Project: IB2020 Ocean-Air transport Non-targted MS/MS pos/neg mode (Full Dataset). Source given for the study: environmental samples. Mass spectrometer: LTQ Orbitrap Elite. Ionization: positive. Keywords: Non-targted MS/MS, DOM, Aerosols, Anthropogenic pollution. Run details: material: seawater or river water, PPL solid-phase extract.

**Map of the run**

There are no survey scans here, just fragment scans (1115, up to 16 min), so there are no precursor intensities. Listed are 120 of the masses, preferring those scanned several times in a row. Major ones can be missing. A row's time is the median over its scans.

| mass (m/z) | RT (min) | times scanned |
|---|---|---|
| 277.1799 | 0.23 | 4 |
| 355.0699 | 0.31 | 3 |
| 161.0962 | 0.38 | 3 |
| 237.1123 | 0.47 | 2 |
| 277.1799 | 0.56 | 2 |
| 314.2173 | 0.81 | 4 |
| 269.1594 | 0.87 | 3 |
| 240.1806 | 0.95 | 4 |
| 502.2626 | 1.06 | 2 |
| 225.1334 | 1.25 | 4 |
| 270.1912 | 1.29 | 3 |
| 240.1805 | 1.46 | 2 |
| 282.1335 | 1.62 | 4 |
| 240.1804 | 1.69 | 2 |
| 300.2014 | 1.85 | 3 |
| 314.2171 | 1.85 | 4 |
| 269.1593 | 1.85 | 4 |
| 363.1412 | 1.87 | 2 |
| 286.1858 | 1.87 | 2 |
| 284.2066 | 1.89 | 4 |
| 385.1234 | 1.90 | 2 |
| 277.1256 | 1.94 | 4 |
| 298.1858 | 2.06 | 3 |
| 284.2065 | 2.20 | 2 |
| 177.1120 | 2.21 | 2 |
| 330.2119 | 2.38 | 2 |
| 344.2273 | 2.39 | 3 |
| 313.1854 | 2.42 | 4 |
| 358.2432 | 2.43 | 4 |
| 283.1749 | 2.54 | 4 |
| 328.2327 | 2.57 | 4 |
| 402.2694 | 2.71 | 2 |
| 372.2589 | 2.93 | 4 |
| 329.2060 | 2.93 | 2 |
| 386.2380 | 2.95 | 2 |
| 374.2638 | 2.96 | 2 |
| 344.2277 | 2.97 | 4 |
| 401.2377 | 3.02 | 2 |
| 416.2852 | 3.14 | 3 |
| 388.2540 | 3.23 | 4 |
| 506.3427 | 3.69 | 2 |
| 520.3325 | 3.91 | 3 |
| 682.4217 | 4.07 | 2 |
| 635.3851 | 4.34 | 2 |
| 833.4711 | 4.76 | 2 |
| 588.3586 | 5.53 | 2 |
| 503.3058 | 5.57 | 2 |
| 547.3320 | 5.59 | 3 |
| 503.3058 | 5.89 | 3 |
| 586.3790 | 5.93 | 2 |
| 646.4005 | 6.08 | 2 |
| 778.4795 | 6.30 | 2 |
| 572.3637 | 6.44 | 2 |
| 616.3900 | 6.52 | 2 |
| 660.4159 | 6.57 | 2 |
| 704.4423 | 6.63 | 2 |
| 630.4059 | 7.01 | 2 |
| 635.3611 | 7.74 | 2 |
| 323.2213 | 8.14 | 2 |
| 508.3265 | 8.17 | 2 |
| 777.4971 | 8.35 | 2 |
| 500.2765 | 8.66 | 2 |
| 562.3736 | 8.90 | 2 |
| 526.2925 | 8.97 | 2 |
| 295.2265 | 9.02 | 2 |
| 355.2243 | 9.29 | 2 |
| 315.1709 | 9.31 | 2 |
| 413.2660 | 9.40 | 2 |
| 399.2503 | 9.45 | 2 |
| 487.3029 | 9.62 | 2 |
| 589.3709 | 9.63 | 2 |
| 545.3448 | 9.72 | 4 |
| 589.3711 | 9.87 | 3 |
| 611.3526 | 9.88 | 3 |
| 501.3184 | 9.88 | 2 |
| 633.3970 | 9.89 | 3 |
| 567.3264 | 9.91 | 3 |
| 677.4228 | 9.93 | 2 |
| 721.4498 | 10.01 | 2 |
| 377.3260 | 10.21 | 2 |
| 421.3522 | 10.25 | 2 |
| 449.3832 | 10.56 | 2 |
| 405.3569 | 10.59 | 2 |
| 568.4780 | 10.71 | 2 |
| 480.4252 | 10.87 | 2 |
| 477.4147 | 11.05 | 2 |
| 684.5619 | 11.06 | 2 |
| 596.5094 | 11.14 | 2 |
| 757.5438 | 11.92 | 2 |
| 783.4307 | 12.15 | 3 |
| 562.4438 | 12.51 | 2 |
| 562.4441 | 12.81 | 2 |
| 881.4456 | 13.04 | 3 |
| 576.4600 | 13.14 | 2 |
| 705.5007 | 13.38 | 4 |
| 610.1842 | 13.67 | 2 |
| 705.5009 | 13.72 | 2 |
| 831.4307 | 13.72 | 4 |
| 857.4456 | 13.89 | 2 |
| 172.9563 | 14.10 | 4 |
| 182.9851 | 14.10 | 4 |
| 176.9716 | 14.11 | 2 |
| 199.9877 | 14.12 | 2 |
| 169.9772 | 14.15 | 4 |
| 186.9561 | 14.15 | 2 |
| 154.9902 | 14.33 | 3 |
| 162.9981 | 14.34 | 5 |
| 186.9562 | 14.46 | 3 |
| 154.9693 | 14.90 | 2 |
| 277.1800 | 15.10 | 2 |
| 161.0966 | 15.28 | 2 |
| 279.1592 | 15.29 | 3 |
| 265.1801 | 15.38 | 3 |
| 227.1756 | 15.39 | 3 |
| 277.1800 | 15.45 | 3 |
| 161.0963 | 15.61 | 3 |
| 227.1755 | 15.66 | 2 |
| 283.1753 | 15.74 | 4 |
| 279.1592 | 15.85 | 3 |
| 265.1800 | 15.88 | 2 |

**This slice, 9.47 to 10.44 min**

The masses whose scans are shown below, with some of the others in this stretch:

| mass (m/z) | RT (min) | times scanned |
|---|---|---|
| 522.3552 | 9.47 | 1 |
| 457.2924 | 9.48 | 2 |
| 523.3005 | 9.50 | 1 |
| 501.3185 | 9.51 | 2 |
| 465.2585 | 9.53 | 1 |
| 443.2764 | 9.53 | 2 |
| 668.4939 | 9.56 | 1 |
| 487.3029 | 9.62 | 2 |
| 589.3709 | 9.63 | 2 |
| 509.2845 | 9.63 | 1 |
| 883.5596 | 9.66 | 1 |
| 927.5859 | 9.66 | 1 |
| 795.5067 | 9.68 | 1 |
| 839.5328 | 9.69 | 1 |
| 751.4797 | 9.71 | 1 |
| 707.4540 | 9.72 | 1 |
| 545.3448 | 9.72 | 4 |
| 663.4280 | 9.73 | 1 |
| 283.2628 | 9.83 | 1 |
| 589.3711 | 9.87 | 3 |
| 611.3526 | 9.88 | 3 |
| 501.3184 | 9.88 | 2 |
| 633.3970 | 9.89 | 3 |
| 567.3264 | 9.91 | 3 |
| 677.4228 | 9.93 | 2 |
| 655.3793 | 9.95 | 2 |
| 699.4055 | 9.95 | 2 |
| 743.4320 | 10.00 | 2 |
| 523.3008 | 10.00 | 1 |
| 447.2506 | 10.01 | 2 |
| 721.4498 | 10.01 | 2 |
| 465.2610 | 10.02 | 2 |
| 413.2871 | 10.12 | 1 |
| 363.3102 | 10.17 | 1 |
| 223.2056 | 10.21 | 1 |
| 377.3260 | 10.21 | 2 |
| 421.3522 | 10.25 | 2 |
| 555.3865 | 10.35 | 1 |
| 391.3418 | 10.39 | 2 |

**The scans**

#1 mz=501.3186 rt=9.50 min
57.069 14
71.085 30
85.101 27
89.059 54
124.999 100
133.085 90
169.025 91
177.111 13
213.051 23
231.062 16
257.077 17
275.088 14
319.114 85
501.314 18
[M+H]+ of C23H49O9P; a weak lead is CCCCCCCCCCCCCOCCOCCOCCOCCOCCOP(=O)(O)O or something close to it. Estimated probability 0.51. Class: Organic phosphoric acids and derivatives.
Possible structures for C23H49O9P [M+H]+ (probability): 0.21 CCCCCCCCCCCCCOCCOCCOCCOCCOCCOP(=O)(O)O; 0.79 something else
Peak formulas, by exact mass: 57.069: C4H9+; 71.085: C5H11+; 85.101: C6H13+; 89.059: C4H9O2+; 124.999: C2H6O4P+; 169.025: C4H10O5P+; 177.111: C8H17O4+; 213.051: C6H14O6P+; 231.062: C6H16O7P+; 257.077: C8H18O7P+; 275.088: C8H20O8P+; 319.114: C10H24O9P+; 501.314: C23H50O9P+ precursor

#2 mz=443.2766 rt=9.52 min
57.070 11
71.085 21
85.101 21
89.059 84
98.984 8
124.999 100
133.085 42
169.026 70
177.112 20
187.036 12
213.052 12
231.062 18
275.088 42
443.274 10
[M+H]+ of C20H43O8P; a weak lead is CCCCCCCCCCCCOCCOCCOCCOCCOP(=O)(O)O or something close to it. Estimated probability 0.65. Class: Organic phosphoric acids and derivatives.
Peak formulas, by exact mass: 57.070: C4H9+; 71.085: C5H11+; 85.101: C6H13+; 89.059: C4H9O2+; 98.984: H4O4P+; 124.999: C2H6O4P+; 169.026: C4H10O5P+; 177.112: C8H17O4+; 187.036: C4H12O6P+; 213.052: C6H14O6P+; 231.062: C6H16O7P+; 275.088: C8H20O8P+; 443.274: C20H44O8P+ precursor

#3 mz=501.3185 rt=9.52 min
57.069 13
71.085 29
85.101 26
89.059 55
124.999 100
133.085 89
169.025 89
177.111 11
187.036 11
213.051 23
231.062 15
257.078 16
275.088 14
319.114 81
[M+H]+ of C23H49O9P; a weak lead is CCCCCCCCCCCCCOCCOCCOCCOCCOCCOP(=O)(O)O or something close to it. Estimated probability 0.51. Class: Organic phosphoric acids and derivatives.
Possible structures for C23H49O9P [M+H]+ (probability): 0.21 CCCCCCCCCCCCCOCCOCCOCCOCCOCCOP(=O)(O)O; 0.79 something else
Peak formulas, by exact mass: 57.069: C4H9+; 71.085: C5H11+; 85.101: C6H13+; 89.059: C4H9O2+; 124.999: C2H6O4P+; 169.025: C4H10O5P+; 177.111: C8H17O4+; 187.036: C4H12O6P+; 213.051: C6H14O6P+; 231.062: C6H16O7P+; 257.078: C8H18O7P+; 275.088: C8H20O8P+; 319.114: C10H24O9P+

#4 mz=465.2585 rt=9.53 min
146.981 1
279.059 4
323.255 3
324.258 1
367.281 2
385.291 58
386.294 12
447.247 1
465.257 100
Appears at about the same time as scan 2, and together they fit one molecule, C20H43O8P, as [M+H]+ there and [M+Na]+ here. Likely CCCCCCCCCCCCOCCOCCOCCOCCOP(=O)(O)O or a close isomer (C20H43O8P, [M+Na]+). Estimated probability 0.72. Class: Organic phosphoric acids and derivatives.
Peak formulas, by exact mass: 279.059: C8H17NaO7P+; 323.255: C18H36NaO3+; 385.291: C20H42NaO5+ loss of HPO3; 465.257: C20H43NaO8P+ precursor

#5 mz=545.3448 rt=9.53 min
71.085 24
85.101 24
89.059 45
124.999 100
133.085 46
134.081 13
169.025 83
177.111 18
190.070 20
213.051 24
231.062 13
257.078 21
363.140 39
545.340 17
[M+H]+ of C25H53O10P; a weak lead is CCCCCCCCCCCCCOCCOCCOCCOCCOCCOCCOP(=O)(O)O or something close to it. Estimated probability 0.51. Class: Organic phosphoric acids and derivatives.
Possible structures for C25H53O10P [M+H]+ (probability): 0.18 CCCCCCCCCCCCCOCCOCCOCCOCCOCCOCCOP(=O)(O)O; 0.08 CC(C)CCCCCCCCCCOCCOCCOCCOCCOCCOCCOP(=O)(O)O; 0.74 something else
Peak formulas, by exact mass: 71.085: C5H11+; 85.101: C6H13+; 89.059: C4H9O2+; 124.999: C2H6O4P+; 169.025: C4H10O5P+; 177.111: C8H17O4+; 213.051: C6H14O6P+; 231.062: C6H16O7P+; 257.078: C8H18O7P+; 363.140: C12H28O10P+; 545.340: C25H54O10P+ precursor

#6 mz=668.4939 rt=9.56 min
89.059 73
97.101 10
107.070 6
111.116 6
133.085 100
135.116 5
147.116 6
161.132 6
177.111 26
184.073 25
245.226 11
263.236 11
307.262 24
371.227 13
Likely formula C34H66O11 ([M+NH4]+, ion C34H70NO11+). Estimated probability 0.84.
Peak formulas, by exact mass: 89.059: C4H9O2+; 97.101: C7H13+; 107.070: C4H11O3+; 111.116: C8H15+; 135.116: C10H15+; 147.116: C11H15+; 161.132: C12H17+; 177.111: C8H17O4+; 245.226: C18H29+; 263.236: C18H31O+; 307.262: C20H35O2+

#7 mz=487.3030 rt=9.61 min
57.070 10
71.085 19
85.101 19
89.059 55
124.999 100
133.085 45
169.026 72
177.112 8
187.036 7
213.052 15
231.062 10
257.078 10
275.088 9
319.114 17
[M+H]+ of C22H47O9P; a weak lead is CCCCCCCCCCCCOCCOCCOCCOCCOCCOP(=O)(O)O or something close to it. Estimated probability 0.66. Class: Organic phosphoric acids and derivatives.
Peak formulas, by exact mass: 57.070: C4H9+; 71.085: C5H11+; 85.101: C6H13+; 89.059: C4H9O2+; 124.999: C2H6O4P+; 169.026: C4H10O5P+; 177.112: C8H17O4+; 187.036: C4H12O6P+; 213.052: C6H14O6P+; 231.062: C6H16O7P+; 257.078: C8H18O7P+; 275.088: C8H20O8P+; 319.114: C10H24O9P+

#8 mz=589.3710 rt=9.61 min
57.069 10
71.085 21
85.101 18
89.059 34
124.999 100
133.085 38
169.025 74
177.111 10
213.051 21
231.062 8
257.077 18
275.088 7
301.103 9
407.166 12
Likely formula C27H57O11P ([M+H]+, ion C27H58O11P+). Estimated probability 0.80. Class: Organic phosphoric acids and derivatives.
Possible structures for C27H57O11P [M+H]+ (probability): 0.06 CCCCCCCCCCCCCOCCOCCOCCOCCOCCOCCOCCOP(=O)(O)O (in silico); 0.04 CC(C)CCCCCCCCCCOCCOCCOCCOCCOCCOCCOCCOP(=O)(O)O (in silico); 0.90 something else
Peak formulas, by exact mass: 57.069: C4H9+; 71.085: C5H11+; 85.101: C6H13+; 89.059: C4H9O2+; 124.999: C2H6O4P+; 169.025: C4H10O5P+; 177.111: C8H17O4+; 213.051: C6H14O6P+; 231.062: C6H16O7P+; 257.077: C8H18O7P+; 275.088: C8H20O8P+; 301.103: C10H22O8P+; 407.166: C14H32O11P+

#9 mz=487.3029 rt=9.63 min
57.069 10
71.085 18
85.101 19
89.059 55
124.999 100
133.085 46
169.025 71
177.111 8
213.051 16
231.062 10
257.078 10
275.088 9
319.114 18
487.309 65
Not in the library, but it fragments like Laureth-5 (CCCCCCCCCCCCOCCOCCOCCOCCOCCO) offset by +79.9663 = +HO3P. That gives C22H47O9P ([M+H]+). Treat the relationship as a lead only.
Peak formulas, by exact mass: 57.069: C4H9+; 71.085: C5H11+; 85.101: C6H13+; 89.059: C4H9O2+; 124.999: C2H6O4P+; 169.025: C4H10O5P+; 177.111: C8H17O4+; 213.051: C6H14O6P+; 231.062: C6H16O7P+; 257.078: C8H18O7P+; 275.088: C8H20O8P+; 319.114: C10H24O9P+

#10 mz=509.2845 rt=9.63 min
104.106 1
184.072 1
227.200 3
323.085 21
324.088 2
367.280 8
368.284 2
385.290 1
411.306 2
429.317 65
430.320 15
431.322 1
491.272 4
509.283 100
Comes out with scan 7, and together they fit one molecule, C22H47O9P, as [M+H]+ there and [M+Na]+ here. [M+Na]+ of C22H47O9P; a weak lead is CCCCCCCCCCCCOCCOCCOCCOCCOCCOP(=O)(O)O or something close to it. Estimated probability 0.62.
Peak formulas, by exact mass: 227.200: C14H27O2+; 323.085: C10H21NaO8P+; 367.280: C20H40NaO4+; 429.317: C22H46NaO6+ loss of HPO3; 491.272: C22H45NaO8P+ loss of H2O; 509.283: C22H47NaO9P+ precursor

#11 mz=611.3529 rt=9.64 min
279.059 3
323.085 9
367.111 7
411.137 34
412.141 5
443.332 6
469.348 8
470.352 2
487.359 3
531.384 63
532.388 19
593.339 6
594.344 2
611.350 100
Tentative composition C27H57NaO11P+. Estimated probability 0.60.
Possible structures for C27H57O11P [M+Na]+ (probability): 0.14 CCCCCCCCCCCCCOCCOCCOCCOCCOCCOCCOCCOP(=O)(O)O (in silico); 0.86 something else
Peak formulas, by exact mass: 279.059: C8H17NaO7P+; 323.085: C10H21NaO8P+; 367.111: C12H25NaO9P+; 411.137: C14H29NaO10P+; 443.332: C23H48NaO6+; 469.348: C25H50NaO6+; 487.359: C25H52NaO7+; 531.384: C27H56NaO8+ loss of HPO3; 593.339: C27H55NaO10P+ loss of H2O; 611.350: C27H57NaO11P+ precursor

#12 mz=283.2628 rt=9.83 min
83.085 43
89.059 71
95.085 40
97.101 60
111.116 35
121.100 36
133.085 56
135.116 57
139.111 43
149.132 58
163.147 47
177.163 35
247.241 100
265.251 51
Ion formula C18H35O2+; adduct and structure open. Estimated probability 1.00.
Peak formulas, by exact mass: 83.085: C6H11+; 95.085: C7H11+; 97.101: C7H13+; 111.116: C8H15+; 121.100: C9H13+; 135.116: C10H15+; 139.111: C9H15O+; 149.132: C11H17+; 247.241: C18H31+ loss of 2 H2O; 265.251: C18H33O+ loss of H2O

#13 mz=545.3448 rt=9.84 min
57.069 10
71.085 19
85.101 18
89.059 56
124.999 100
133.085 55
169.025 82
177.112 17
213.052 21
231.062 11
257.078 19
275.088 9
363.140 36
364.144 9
[M+H]+ of C25H53O10P; a weak lead is CCCCCCCCCCCCCOCCOCCOCCOCCOCCOCCOP(=O)(O)O or something close to it. Estimated probability 0.51.
Possible structures for C25H53O10P [M+H]+ (probability): 0.18 CCCCCCCCCCCCCOCCOCCOCCOCCOCCOCCOP(=O)(O)O; 0.08 CC(C)CCCCCCCCCCOCCOCCOCCOCCOCCOCCOP(=O)(O)O; 0.74 something else
Peak formulas, by exact mass: 57.069: C4H9+; 71.085: C5H11+; 85.101: C6H13+; 89.059: C4H9O2+; 124.999: C2H6O4P+; 169.025: C4H10O5P+; 177.112: C8H17O4+; 213.052: C6H14O6P+; 231.062: C6H16O7P+; 257.078: C8H18O7P+; 275.088: C8H20O8P+; 363.140: C12H28O10P+

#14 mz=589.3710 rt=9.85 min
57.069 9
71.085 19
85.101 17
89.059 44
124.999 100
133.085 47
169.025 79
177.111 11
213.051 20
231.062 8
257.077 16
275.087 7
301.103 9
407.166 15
Likely formula C27H57O11P ([M+H]+, ion C27H58O11P+). Estimated probability 0.80. Class: Organic phosphoric acids and derivatives.
Possible structures for C27H57O11P [M+H]+ (probability): 0.06 CCCCCCCCCCCCCOCCOCCOCCOCCOCCOCCOCCOP(=O)(O)O (in silico); 0.04 CC(C)CCCCCCCCCCOCCOCCOCCOCCOCCOCCOCCOP(=O)(O)O (in silico); 0.90 something else
Peak formulas, by exact mass: 57.069: C4H9+; 71.085: C5H11+; 85.101: C6H13+; 89.059: C4H9O2+; 124.999: C2H6O4P+; 169.025: C4H10O5P+; 177.111: C8H17O4+; 213.051: C6H14O6P+; 231.062: C6H16O7P+; 257.077: C8H18O7P+; 275.087: C8H20O8P+; 301.103: C10H22O8P+; 407.166: C14H32O11P+

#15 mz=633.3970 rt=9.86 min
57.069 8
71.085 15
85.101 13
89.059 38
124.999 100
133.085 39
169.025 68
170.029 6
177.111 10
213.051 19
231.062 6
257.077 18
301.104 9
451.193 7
Fragments with one fitting formula: 89.059 C4H9O2+, 85.101 C6H13+, 71.085 C5H11+, 57.069 C4H9+. Often a marker: 89.059 (polyethylene glycol unit); isomers are possible.

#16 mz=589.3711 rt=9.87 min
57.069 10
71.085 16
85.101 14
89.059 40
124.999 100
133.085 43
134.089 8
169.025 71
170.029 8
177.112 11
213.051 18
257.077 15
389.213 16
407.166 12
Likely formula C27H57O11P ([M+H]+, ion C27H58O11P+). Estimated probability 0.79. Class: Organic phosphoric acids and derivatives.
Possible structures for C27H57O11P [M+H]+ (probability): 0.06 CCCCCCCCCCCCCOCCOCCOCCOCCOCCOCCOCCOP(=O)(O)O (in silico); 0.04 CC(C)CCCCCCCCCCOCCOCCOCCOCCOCCOCCOCCOP(=O)(O)O (in silico); 0.90 something else
Peak formulas, by exact mass: 57.069: C4H9+; 71.085: C5H11+; 85.101: C6H13+; 89.059: C4H9O2+; 124.999: C2H6O4P+; 169.025: C4H10O5P+; 177.112: C8H17O4+; 213.051: C6H14O6P+; 257.077: C8H18O7P+; 407.166: C14H32O11P+

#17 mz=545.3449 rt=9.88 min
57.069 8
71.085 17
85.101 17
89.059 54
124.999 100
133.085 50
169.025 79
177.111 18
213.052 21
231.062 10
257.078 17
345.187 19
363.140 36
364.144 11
[M+H]+ of C25H53O10P; a weak lead is CCCCCCCCCCCCCOCCOCCOCCOCCOCCOCCOP(=O)(O)O or something close to it. Estimated probability 0.51. Class: Organic phosphoric acids and derivatives.
Possible structures for C25H53O10P [M+H]+ (probability): 0.18 CCCCCCCCCCCCCOCCOCCOCCOCCOCCOCCOP(=O)(O)O; 0.08 CC(C)CCCCCCCCCCOCCOCCOCCOCCOCCOCCOP(=O)(O)O; 0.74 something else
Peak formulas, by exact mass: 57.069: C4H9+; 71.085: C5H11+; 85.101: C6H13+; 89.059: C4H9O2+; 124.999: C2H6O4P+; 169.025: C4H10O5P+; 177.111: C8H17O4+; 213.052: C6H14O6P+; 231.062: C6H16O7P+; 257.078: C8H18O7P+; 363.140: C12H28O10P+

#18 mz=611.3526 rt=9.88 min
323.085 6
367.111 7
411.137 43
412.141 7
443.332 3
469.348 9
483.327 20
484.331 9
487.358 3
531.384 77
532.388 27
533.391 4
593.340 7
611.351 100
Elutes with scan 14, and the two masses fit one molecule, C27H57O11P, as [M+H]+ there and [M+Na]+ here. The ion is then C27H57NaO11P+.
Possible structures for C27H57O11P [M+Na]+ (probability): 0.14 CCCCCCCCCCCCCOCCOCCOCCOCCOCCOCCOCCOP(=O)(O)O (in silico); 0.86 something else
Peak formulas, by exact mass: 323.085: C10H21NaO8P+; 367.111: C12H25NaO9P+; 411.137: C14H29NaO10P+; 443.332: C23H48NaO6+; 469.348: C25H50NaO6+; 531.384: C27H56NaO8+ loss of HPO3; 593.340: C27H55NaO10P+ loss of H2O; 611.351: C27H57NaO11P+ precursor

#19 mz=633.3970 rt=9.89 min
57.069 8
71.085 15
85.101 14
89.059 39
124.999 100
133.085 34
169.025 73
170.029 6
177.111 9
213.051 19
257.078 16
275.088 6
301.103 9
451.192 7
Fragments with one fitting formula: 89.059 C4H9O2+, 85.101 C6H13+, 71.085 C5H11+, 57.069 C4H9+. Often a marker: 89.059 (polyethylene glycol unit); isomers are possible. Tentative formulas, best first: C34H58NaO9+ 0.34.

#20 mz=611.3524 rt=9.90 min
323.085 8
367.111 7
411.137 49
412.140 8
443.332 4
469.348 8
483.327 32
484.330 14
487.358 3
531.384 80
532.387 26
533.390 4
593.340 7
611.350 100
Comes out with scan 14, and together they fit one molecule, C27H57O11P, as [M+H]+ there and [M+Na]+ here. So this ion is probably C27H57NaO11P+.
Possible structures for C27H57O11P [M+Na]+ (probability): 0.14 CCCCCCCCCCCCCOCCOCCOCCOCCOCCOCCOCCOP(=O)(O)O (in silico); 0.86 something else
Peak formulas, by exact mass: 323.085: C10H21NaO8P+; 367.111: C12H25NaO9P+; 411.137: C14H29NaO10P+; 443.332: C23H48NaO6+; 469.348: C25H50NaO6+; 531.384: C27H56NaO8+ loss of HPO3; 593.340: C27H55NaO10P+ loss of H2O; 611.350: C27H57NaO11P+ precursor

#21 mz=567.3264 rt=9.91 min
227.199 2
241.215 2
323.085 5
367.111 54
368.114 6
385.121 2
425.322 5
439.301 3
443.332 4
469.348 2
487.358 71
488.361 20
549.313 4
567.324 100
Tentative composition C25H53NaO10P+. Estimated probability 0.68.
Possible structures for C25H53O10P [M+Na]+ (probability): 0.33 CCCCCCCCCCCCCOCCOCCOCCOCCOCCOCCOP(=O)(O)O; 0.05 CC(C)CCCCCCCCCCOCCOCCOCCOCCOCCOCCOP(=O)(O)O; 0.62 something else
Peak formulas, by exact mass: 323.085: C10H21NaO8P+; 367.111: C12H25NaO9P+; 425.322: C23H46NaO5+; 443.332: C23H48NaO6+; 487.358: C25H52NaO7+ loss of HPO3; 549.313: C25H51NaO9P+ loss of H2O; 567.324: C25H53NaO10P+ precursor

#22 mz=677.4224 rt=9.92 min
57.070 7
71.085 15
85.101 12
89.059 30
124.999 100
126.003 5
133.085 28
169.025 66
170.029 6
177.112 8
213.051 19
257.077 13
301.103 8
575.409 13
[M+H]+ of C31H65O13P; a weak lead is CCCCCCCCCCCCCOCCOCCOCCOCCOCCOCCOCCOCCOCCOP(=O)(O)O or something close to it. Estimated probability 0.60. Class: Organic phosphoric acids and derivatives. A better scan would help confirm this.
Peak formulas, by exact mass: 57.070: C4H9+; 71.085: C5H11+; 85.101: C6H13+; 89.059: C4H9O2+; 124.999: C2H6O4P+; 169.025: C4H10O5P+; 177.112: C8H17O4+; 213.051: C6H14O6P+; 257.077: C8H18O7P+; 301.103: C10H22O8P+

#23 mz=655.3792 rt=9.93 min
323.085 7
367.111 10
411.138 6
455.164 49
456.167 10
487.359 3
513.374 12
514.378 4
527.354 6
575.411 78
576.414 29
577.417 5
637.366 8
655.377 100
Losses from the precursor: H2O to 637.366, HPO3 to 575.411.

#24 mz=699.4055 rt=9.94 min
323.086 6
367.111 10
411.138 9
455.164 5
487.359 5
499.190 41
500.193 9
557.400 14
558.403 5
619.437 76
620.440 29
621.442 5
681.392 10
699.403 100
Comes out with scan 22, and together they fit one molecule, C31H65O13P, as [M+H]+ there and [M+Na]+ here. [M+Na]+ of C31H65O13P; a weak lead is CCCCCCCCCCCCCOCCOCCOCCOCCOCCOCCOCCOCCOCCOP(=O)(O)O or something close to it. Estimated probability 0.55.
Peak formulas, by exact mass: 323.086: C10H21NaO8P+; 367.111: C12H25NaO9P+; 411.138: C14H29NaO10P+; 455.164: C16H33NaO11P+; 487.359: C25H52NaO7+; 499.190: C18H37NaO12P+; 557.400: C29H58NaO8+; 619.437: C31H64NaO10+ loss of HPO3; 681.392: C31H63NaO12P+ loss of H2O; 699.403: C31H65NaO13P+ precursor

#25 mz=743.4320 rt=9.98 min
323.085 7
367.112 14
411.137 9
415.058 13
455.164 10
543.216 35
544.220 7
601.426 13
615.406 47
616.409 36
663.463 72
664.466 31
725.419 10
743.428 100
Losses from the precursor: H2O to 725.419, HPO3 to 663.463.

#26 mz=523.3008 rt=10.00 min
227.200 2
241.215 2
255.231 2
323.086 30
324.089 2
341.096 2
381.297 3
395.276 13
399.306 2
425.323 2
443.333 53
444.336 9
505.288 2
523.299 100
Likely formula C23H49O9P ([M+Na]+, ion C23H49NaO9P+). Estimated probability 0.82. Class: Organic phosphoric acids and derivatives.
Possible structures for C23H49O9P [M+Na]+ (probability): 0.32 CCCCCCCCCCCCCOCCOCCOCCOCCOCCOP(=O)(O)O; 0.05 CC(C)CCCCCCCCCCOCCOCCOCCOCCOCCOP(=O)(O)O (in silico); 0.63 something else
Peak formulas, by exact mass: 227.200: C14H27O2+; 241.215: C15H29O2+; 255.231: C16H31O2+; 323.086: C10H21NaO8P+; 341.096: C10H23NaO9P+; 381.297: C21H42NaO4+; 443.333: C23H48NaO6+ loss of HPO3; 523.299: C23H49NaO9P+ precursor

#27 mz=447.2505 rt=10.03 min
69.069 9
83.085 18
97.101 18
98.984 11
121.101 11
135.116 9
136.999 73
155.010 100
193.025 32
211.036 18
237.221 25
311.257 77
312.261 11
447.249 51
Tentative composition C22H40O7P+. Estimated probability 0.78. Class: Glycerophospholipids.
Peak formulas, by exact mass: 69.069: C5H9+; 83.085: C6H11+; 97.101: C7H13+; 98.984: H4O4P+; 121.101: C9H13+; 135.116: C10H15+; 136.999: C3H6O4P+; 155.010: C3H8O5P+; 193.025: C6H10O5P+; 211.036: C6H12O6P+; 237.221: C16H29O+; 311.257: C19H35O3+; 447.249: C22H40O7P+ precursor

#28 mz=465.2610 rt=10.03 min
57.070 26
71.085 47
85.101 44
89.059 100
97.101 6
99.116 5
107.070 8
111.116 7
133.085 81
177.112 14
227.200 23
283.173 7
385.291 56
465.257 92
Tentative composition C22H42O8P+. This ion alone may not settle the call. Estimated probability 0.76.
Peak formulas, by exact mass: 57.070: C4H9+; 71.085: C5H11+; 85.101: C6H13+; 89.059: C4H9O2+; 97.101: C7H13+; 99.116: C7H15+; 107.070: C4H11O3+; 111.116: C8H15+; 177.112: C8H17O4+; 227.200: C14H27O2+; 465.257: C22H42O8P+ precursor

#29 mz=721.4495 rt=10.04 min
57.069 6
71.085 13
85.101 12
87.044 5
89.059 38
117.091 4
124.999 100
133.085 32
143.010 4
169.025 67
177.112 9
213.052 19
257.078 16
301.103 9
Fragments with one fitting formula: 89.059 C4H9O2+, 85.101 C6H13+, 71.085 C5H11+, 57.069 C4H9+. Often a marker: 89.059 (polyethylene glycol unit); isomers are possible. Tentative formulas, best first: C33H70O14P+ 0.15; C38H66NaO11+ 0.09.

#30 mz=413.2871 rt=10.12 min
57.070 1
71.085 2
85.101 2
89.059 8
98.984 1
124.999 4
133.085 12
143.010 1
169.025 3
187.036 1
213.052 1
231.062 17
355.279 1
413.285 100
Likely formula C21H42O6 ([M+Na]+, ion C21H42NaO6+). This ion alone may not settle the call. Estimated probability 0.74.
Peak formulas, by exact mass: 57.070: C4H9+; 71.085: C5H11+; 85.101: C6H13+; 413.285: C21H42NaO6+ precursor

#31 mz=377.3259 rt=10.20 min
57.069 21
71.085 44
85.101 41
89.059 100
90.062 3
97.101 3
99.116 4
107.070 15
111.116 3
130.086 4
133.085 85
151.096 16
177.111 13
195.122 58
[M+H]+ of C21H44O5; a weak lead is 2-[2-[2-(2-tridecoxyethoxy)ethoxy]ethoxy]ethanol, CCCCCCCCCCCCCOCCOCCOCCOCCO or something close to it. Estimated probability 0.58. Class: Organooxygen compounds.
Peak formulas, by exact mass: 57.069: C4H9+; 71.085: C5H11+; 85.101: C6H13+; 107.070: C4H11O3+; 151.096: C6H15O4+; 195.122: C8H19O5+

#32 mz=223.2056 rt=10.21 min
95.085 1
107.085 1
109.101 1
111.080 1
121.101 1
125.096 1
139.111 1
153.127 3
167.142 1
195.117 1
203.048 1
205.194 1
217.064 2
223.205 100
Likely formula C15H26O ([M+H]+, ion C15H27O+). Estimated probability 0.98.
Peak formulas, by exact mass: 95.085: C7H11+; 107.085: C8H11+; 109.101: C8H13+; 111.080: C7H11O+; 121.101: C9H13+; 125.096: C8H13O+ loss of C7H14; 139.111: C9H15O+ loss of C6H12; 153.127: C10H17O+ loss of C5H10; 167.142: C11H19O+ loss of C4H8; 205.194: C15H25+ loss of H2O; 223.205: C15H27O+ precursor

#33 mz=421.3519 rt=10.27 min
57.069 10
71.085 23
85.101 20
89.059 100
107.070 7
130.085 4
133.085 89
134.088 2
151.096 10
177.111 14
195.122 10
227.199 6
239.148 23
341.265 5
Likely formula C23H48O6 ([M+H]+, ion C23H49O6+). Estimated probability 0.99.
Peak formulas, by exact mass: 57.069: C4H9+; 71.085: C5H11+; 85.101: C6H13+; 107.070: C4H11O3+; 151.096: C6H15O4+; 195.122: C8H19O5+; 227.199: C14H27O2+; 239.148: C10H23O6+

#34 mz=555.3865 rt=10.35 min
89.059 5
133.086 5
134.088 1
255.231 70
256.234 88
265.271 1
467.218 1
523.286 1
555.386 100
Ion formula C29H56NaO8+; adduct and structure open. This ion alone may not settle the call.

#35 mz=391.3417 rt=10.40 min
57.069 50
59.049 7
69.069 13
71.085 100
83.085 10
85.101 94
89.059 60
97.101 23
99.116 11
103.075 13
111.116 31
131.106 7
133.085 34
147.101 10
Likely formula C22H46O5 ([M+H]+, ion C22H47O5+). Estimated probability 0.97. Class: Organooxygen compounds.
Possible structures for C22H46O5 [M+H]+ (probability): 0.16 2-[2-[2-(2-tetradecoxyethoxy)ethoxy]ethoxy]ethanol, CCCCCCCCCCCCCCOCCOCCOCCOCCO; 0.03 CCCCCCCCCCCCCOCC(C)OCCOCCOCCO (in silico); 0.81 something else
Peak formulas, by exact mass: 57.069: C4H9+; 59.049: C3H7O+; 69.069: C5H9+; 71.085: C5H11+; 83.085: C6H11+; 85.101: C6H13+; 97.101: C7H13+; 99.116: C7H15+; 103.075: C5H11O2+; 111.116: C8H15+; 131.106: C7H15O2+; 147.101: C7H15O3+

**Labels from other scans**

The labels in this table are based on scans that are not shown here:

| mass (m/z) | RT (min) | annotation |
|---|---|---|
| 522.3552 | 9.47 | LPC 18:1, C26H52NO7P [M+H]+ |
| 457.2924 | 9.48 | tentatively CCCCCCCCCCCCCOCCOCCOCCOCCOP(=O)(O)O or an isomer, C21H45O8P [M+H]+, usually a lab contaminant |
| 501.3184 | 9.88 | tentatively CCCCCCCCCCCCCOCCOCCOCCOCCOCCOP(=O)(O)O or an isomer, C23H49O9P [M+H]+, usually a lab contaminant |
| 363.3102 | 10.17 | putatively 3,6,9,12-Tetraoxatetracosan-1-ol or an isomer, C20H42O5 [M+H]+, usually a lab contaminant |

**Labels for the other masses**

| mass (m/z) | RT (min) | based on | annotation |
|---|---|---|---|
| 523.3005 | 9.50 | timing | probably [M+Na]+ of the molecule that gives 501.3185 (tentatively CCCCCCCCCCCCCOCCOCCOCCOCCOCCOP(=O)(O)O or an isomer), usually a lab contaminant |
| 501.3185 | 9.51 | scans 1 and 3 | tentatively CCCCCCCCCCCCCOCCOCCOCCOCCOCCOP(=O)(O)O or an isomer, C23H49O9P [M+H]+, usually a lab contaminant |
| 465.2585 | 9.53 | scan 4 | likely CCCCCCCCCCCCOCCOCCOCCOCCOP(=O)(O)O or an isomer, C20H43O8P [M+Na]+, usually a lab contaminant |
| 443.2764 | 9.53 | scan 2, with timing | probably [M+H]+ of the molecule that gives 465.2585 (likely CCCCCCCCCCCCOCCOCCOCCOCCOP(=O)(O)O or an isomer), usually a lab contaminant |
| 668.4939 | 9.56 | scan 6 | probably C34H66O11 [M+NH4]+ |
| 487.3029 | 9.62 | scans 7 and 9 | tentatively CCCCCCCCCCCCOCCOCCOCCOCCOCCOP(=O)(O)O or an isomer, C22H47O9P [M+H]+, usually a lab contaminant |
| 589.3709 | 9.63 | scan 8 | probably C27H57O11P [M+H]+, in a PEG-type series, so probably a contaminant |
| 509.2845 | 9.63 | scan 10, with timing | probably [M+Na]+ of the molecule that gives 487.3029 (tentatively CCCCCCCCCCCCOCCOCCOCCOCCOCCOP(=O)(O)O or an isomer), usually a lab contaminant |
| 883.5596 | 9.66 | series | probably an ethoxylated polymer, in a series with steps of C2H4O |
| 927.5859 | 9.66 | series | probably an ethoxylated polymer, in a series with steps of C2H4O |
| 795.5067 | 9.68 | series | probably an ethoxylated polymer, in a series with steps of C2H4O |
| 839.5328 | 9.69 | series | probably an ethoxylated polymer, in a series with steps of C2H4O |
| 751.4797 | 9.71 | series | probably an ethoxylated polymer, in a series with steps of C2H4O |
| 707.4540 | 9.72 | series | probably an ethoxylated polymer, in a series with steps of C2H4O |
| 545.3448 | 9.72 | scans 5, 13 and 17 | tentatively CCCCCCCCCCCCCOCCOCCOCCOCCOCCOCCOP(=O)(O)O or an isomer, C25H53O10P [M+H]+, usually a lab contaminant |
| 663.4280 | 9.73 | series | probably an ethoxylated polymer, in a series with steps of C2H4O |
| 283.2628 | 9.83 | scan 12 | C18H35O2+ |
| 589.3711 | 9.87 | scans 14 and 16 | probably C27H57O11P [M+H]+, in a PEG-type series, so probably a contaminant |
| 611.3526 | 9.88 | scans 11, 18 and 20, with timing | probably [M+Na]+ of the molecule that gives 589.3711 (C27H57O11P), in a PEG-type series, so probably a contaminant |
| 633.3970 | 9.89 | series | probably an ethoxylated polymer, in a series with steps of C2H4O |
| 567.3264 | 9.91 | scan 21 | tentatively C25H53NaO10P+, in a PEG-type series, so probably a contaminant |
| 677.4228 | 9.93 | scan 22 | tentatively CCCCCCCCCCCCCOCCOCCOCCOCCOCCOCCOCCOCCOCCOP(=O)(O)O or an isomer, C31H65O13P [M+H]+, usually a lab contaminant |
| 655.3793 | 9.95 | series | probably an ethoxylated polymer, in a series with steps of C2H4O |
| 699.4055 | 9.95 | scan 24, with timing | probably [M+Na]+ of the molecule that gives 677.4228 (C31H65O13P), usually a lab contaminant |
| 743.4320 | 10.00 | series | probably an ethoxylated polymer, in a series with steps of C2H4O |
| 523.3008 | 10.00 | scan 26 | probably C23H49O9P [M+Na]+, in a PEG-type series, so probably a contaminant |
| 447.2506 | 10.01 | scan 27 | tentatively C22H40O7P+ |
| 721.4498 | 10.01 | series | probably an ethoxylated polymer, in a series with steps of C2H4O |
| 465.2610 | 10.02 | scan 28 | tentatively C22H42O8P+ |
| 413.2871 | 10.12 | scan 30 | probably C21H42O6 [M+Na]+ |
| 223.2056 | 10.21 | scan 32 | probably C15H26O [M+H]+ |
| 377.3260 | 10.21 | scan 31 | tentatively 2-[2-[2-(2-tridecoxyethoxy)ethoxy]ethoxy]ethanol or an isomer, C21H44O5 [M+H]+, usually a lab contaminant |
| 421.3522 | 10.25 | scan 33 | probably C23H48O6 [M+H]+ |
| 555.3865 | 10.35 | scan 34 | probably C29H56NaO8+ |
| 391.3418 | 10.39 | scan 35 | probably C22H46O5 [M+H]+ |

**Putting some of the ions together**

- At 9.51 min, 2 masses probably come from one molecule, tentatively CCCCCCCCCCCCCOCCOCCOCCOCCOCCOP(=O)(O)O or an isomer (C23H49O9P), usually a lab contaminant: 501.3185 [M+H]+ and 523.3005 [M+Na]+.
- At 9.53 min, 2 masses probably come from one molecule, likely CCCCCCCCCCCCOCCOCCOCCOCCOP(=O)(O)O or an isomer (C20H43O8P), usually a lab contaminant: 465.2585 [M+Na]+ and 443.2764 [M+H]+.
- At 9.62 min, 2 masses probably come from one molecule, tentatively CCCCCCCCCCCCOCCOCCOCCOCCOCCOP(=O)(O)O or an isomer (C22H47O9P), usually a lab contaminant: 487.3029 [M+H]+ and 509.2845 [M+Na]+.
- At 9.87 min, 2 masses probably come from one molecule, C27H57O11P, in a PEG-type series, so probably a contaminant: 589.3711 [M+H]+ and 611.3526 [M+Na]+.
- At 9.93 min, 2 masses probably come from one molecule, tentatively CCCCCCCCCCCCCOCCOCCOCCOCCOCCOCCOCCOCCOCCOP(=O)(O)O or an isomer (C31H65O13P), usually a lab contaminant: 677.4228 [M+H]+ and 699.4055 [M+Na]+.